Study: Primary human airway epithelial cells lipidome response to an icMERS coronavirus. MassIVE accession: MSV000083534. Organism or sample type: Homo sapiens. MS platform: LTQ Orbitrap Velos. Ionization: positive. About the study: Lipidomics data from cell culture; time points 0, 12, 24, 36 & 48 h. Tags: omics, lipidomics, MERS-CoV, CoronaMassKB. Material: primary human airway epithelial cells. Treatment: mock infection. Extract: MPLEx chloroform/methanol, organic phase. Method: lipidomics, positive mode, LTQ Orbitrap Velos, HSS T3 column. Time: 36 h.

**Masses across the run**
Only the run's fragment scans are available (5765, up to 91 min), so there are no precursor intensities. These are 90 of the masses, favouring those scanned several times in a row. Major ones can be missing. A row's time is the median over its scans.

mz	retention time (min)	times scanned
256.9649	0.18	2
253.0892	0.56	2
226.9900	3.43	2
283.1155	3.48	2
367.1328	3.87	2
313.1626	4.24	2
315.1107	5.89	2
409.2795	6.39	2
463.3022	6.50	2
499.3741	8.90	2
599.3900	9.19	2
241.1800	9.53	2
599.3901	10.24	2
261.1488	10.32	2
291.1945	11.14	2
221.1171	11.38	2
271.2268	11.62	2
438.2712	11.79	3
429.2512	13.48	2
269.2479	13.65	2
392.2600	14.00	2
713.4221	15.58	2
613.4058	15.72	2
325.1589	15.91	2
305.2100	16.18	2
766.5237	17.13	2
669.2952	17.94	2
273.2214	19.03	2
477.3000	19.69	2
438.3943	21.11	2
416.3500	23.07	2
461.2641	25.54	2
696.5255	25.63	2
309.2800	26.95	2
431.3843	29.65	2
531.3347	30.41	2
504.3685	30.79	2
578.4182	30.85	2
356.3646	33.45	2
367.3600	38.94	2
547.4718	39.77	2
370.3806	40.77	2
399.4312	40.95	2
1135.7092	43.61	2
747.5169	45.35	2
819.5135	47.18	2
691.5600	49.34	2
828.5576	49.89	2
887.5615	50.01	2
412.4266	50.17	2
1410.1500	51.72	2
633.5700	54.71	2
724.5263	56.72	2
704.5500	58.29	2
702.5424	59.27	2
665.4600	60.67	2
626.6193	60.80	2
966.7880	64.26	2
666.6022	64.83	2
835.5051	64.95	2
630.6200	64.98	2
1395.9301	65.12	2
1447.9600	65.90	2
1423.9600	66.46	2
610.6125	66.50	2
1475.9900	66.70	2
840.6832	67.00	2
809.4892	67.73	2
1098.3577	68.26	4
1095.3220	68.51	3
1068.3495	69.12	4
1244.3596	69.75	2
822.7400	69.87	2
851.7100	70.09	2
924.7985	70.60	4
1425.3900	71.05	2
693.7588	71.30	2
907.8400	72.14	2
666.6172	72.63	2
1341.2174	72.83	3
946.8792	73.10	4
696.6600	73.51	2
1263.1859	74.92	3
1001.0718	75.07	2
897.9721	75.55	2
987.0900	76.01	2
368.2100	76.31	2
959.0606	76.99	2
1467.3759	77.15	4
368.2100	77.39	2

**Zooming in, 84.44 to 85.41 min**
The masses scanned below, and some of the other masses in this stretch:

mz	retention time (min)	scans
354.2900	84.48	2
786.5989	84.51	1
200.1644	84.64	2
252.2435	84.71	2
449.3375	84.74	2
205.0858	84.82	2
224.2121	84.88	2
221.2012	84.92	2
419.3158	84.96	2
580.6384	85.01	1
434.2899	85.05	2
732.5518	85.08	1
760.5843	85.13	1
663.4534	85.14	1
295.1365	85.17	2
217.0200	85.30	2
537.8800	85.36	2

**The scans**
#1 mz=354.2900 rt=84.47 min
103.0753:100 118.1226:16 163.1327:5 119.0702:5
Fragments with one fitting formula: 119.0702 C5H11O3+, 118.1226 C6H16NO+.

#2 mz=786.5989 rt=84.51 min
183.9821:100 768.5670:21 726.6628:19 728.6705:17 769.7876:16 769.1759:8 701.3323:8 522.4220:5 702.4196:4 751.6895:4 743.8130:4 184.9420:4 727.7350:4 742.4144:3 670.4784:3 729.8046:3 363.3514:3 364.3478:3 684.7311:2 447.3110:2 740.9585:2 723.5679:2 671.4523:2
Ion formula probably C44H85NO8P+.

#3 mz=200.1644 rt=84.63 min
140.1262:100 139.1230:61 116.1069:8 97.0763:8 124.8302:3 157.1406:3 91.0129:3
Ion formula probably C11H22NO2+. This scan alone may not settle the call.

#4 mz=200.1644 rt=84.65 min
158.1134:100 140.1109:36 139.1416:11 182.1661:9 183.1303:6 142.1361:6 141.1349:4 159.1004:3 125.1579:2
Ion formula probably C11H22NO2+. Some main peaks are unassigned, so the spectrum may be mixed.

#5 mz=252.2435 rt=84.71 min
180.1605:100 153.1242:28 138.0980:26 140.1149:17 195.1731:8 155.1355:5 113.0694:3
The ion is C15H30N3+. This scan alone may not settle the call.

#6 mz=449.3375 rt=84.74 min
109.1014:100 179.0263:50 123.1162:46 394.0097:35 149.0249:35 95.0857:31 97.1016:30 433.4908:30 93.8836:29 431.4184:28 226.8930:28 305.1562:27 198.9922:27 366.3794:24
Ion formula probably C26H45N2O4+.

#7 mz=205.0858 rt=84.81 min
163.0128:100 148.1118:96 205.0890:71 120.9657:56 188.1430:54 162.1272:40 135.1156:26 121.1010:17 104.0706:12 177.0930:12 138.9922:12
Ion formula probably C12H13O3+. The call may need more than this one scan.

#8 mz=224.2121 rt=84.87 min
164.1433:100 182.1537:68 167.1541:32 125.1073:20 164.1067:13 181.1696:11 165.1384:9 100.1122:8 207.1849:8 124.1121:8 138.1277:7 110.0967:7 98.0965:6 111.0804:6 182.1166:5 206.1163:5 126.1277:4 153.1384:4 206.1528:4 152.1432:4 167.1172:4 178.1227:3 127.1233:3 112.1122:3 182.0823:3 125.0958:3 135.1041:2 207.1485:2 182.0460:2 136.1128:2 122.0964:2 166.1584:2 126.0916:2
C13H26N3+; most likely C13H25N3 as [M+H]+. No structure assigned. (p = 0.87).
Peak assignments:
  98.0965 = C6H12N+
  100.1122 = C6H14N+
  110.0967 = C7H12N+
  124.1121 = C8H14N+
  125.1073 = C7H13N2+ (loss of C6H13N)
  126.1277 = C8H16N+ (loss of C5H10N2)
  138.1277 = C9H16N+ (loss of C4H10N2)
  152.1432 = C10H18N+ (loss of C3H8N2)
  153.1384 = C9H17N2+ (loss of C4H9N)
  164.1433 = C11H18N+ (loss of C2H8N2)
  165.1384 = C10H17N2+ (loss of C3H9N)
  167.1541 = C10H19N2+ (loss of C3H7N)
  181.1696 = C11H21N2+ (loss of C2H5N)
  207.1849 = C13H23N2+ (loss of NH3)
Ranked candidates for C13H25N3 [M+H]+:
  CC(C)C1N2CC3(C)CN1CC(C)(C2)C3N 11%
  none of these 89%

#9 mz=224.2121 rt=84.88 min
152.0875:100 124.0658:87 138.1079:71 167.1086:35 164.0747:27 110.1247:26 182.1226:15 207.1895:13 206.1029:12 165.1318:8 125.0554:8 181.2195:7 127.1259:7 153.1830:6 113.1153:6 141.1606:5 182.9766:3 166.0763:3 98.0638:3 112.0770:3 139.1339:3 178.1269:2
The ion is C13H26N3+. This scan alone may not settle the call. Some main peaks are unassigned, so the spectrum may be mixed.

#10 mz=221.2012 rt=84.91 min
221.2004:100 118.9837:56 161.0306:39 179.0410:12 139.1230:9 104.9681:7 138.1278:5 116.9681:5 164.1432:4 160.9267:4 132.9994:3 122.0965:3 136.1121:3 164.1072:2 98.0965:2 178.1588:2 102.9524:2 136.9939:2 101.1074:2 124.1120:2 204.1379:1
Ion formula probably C14H25N2+. Another ion of the same compound would help confirm this.

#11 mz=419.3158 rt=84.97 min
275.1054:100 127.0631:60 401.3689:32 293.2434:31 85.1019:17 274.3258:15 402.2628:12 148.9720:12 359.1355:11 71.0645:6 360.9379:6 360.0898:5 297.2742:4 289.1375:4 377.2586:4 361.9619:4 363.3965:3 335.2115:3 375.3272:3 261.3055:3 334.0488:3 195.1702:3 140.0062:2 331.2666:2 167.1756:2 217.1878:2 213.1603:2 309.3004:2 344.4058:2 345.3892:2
Ion formula probably C26H43O4+. This scan alone may not settle the call. Some main peaks are unassigned, so the spectrum may be mixed.

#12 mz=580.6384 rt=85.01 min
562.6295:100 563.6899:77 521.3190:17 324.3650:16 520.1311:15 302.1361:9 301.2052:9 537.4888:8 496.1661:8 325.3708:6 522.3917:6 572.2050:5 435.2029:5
Ion formula probably C39H82NO+. (p = 0.74).
Peak assignments:
  324.3650 = C22H46N+
  562.6295 = C39H80N+ (loss of H2O)

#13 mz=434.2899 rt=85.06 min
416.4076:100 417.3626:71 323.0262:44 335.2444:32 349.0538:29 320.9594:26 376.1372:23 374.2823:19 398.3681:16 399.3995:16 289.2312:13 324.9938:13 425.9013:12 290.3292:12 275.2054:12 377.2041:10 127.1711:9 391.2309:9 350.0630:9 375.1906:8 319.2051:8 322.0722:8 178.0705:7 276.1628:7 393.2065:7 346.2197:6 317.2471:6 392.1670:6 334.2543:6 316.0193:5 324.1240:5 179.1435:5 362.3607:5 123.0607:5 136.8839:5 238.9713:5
Ion formula probably C25H40NO5+. Some main peaks are unassigned, so the spectrum may be mixed.

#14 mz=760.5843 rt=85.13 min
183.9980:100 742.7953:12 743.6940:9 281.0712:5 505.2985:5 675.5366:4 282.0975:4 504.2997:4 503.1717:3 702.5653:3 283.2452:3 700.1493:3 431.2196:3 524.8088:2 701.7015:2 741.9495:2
Ion formula probably C42H83NO8P+. This scan alone may not settle the call. Some main peaks are unassigned, so the spectrum may be mixed.

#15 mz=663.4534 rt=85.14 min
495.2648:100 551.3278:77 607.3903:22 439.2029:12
Likely Tris(2,4-di-tert-butylphenyl)phosphate, CC(C)(C)c1ccc(OP(=O)(Oc2ccc(C(C)(C)C)cc2C(C)(C)C)Oc2ccc(C(C)(C)C)cc2C(C)(C)C)c(C(C)(C)C)c1 (C42H63O4P, [M+H]+). (p = 0.80). Class: Organic phosphoric acids and derivatives.
Peak assignments:
  439.2029 = C26H32O4P+
  495.2648 = C30H40O4P+
  551.3278 = C34H48O4P+
  607.3903 = C38H56O4P+ (loss of C4H8)
Ranked candidates for C42H63O4P [M+H]+:
  Tris(2,4-di-tert-butylphenyl)phosphate, CC(C)(C)c1ccc(OP(=O)(Oc2ccc(C(C)(C)C)cc2C(C)(C)C)Oc2ccc(C(C)(C)C)cc2C(C)(C)C)c(C(C)(C)C)c1 80%
  tris(3,5-ditert-butylphenyl) phosphate, CC(C)(C)c1cc(OP(=O)(Oc2cc(C(C)(C)C)cc(C(C)(C)C)c2)Oc2cc(C(C)(C)C)cc(C(C)(C)C)c2)cc(C(C)(C)C)c1 4%
  none of these 16%

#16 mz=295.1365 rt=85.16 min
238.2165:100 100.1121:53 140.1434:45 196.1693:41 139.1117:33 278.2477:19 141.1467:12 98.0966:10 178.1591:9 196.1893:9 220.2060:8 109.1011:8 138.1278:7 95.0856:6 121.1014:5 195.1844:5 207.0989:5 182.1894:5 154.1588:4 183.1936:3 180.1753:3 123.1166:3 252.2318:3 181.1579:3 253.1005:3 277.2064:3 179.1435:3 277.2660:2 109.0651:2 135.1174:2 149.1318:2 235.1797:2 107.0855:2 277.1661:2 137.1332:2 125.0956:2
Fragments with one fitting formula: 121.1014 C9H13+, 109.1011 C8H13+, 100.1121 C6H14N+, 98.0966 C6H12N+, 95.0856 C7H11+.

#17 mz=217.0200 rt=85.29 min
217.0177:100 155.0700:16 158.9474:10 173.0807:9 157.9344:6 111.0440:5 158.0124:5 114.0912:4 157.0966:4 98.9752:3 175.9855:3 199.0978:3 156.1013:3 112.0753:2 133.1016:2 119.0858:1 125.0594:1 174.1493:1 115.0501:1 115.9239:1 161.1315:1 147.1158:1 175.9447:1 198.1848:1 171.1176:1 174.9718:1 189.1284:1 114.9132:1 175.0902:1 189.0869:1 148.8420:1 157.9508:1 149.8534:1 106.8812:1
Unassigned.

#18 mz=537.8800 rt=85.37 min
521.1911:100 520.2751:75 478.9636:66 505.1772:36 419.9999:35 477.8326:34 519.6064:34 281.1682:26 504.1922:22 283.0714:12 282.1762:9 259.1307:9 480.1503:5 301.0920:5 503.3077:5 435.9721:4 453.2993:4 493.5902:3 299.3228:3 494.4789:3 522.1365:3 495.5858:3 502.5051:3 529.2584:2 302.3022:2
Reads as inorganic or metal-containing ion. This scan alone may not settle the call. (p = 0.78)

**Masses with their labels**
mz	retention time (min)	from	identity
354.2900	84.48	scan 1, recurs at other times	no label (perhaps background, or a peak's tail)
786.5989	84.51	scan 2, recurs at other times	tentatively C44H85NO8P+ (perhaps background, or a peak's tail)
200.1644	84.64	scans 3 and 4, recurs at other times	tentatively C11H22NO2+ (perhaps background, or a peak's tail)
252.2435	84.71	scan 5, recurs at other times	probably C15H30N3+ (perhaps background, or a peak's tail)
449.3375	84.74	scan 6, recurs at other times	tentatively C26H45N2O4+ (perhaps background, or a peak's tail)
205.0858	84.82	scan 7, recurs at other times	tentatively C12H13O3+ (perhaps background, or a peak's tail)
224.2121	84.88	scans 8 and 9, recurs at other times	probably C13H25N3 [M+H]+ (perhaps background, or a peak's tail)
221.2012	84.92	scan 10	tentatively C14H25N2+
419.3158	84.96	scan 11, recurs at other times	tentatively C26H43O4+ (the spectrum may be mixed) (perhaps background, or a peak's tail)
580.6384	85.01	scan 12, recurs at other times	tentatively C39H82NO+ (perhaps background, or a peak's tail)
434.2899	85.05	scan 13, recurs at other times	tentatively C25H40NO5+ (the spectrum may be mixed) (perhaps background, or a peak's tail)
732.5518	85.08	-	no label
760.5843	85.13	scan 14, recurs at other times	tentatively C42H83NO8P+ (the spectrum may be mixed) (perhaps background, or a peak's tail)
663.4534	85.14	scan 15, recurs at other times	likely Tris(2,4-di-tert-butylphenyl)phosphate, C42H63O4P [M+H]+, usually a lab contaminant (perhaps background, or a peak's tail)
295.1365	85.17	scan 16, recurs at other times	no label (perhaps background, or a peak's tail)
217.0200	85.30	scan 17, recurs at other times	no label (perhaps background, or a peak's tail)
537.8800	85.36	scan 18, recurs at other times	probably an inorganic or metal-containing ion (perhaps background, or a peak's tail)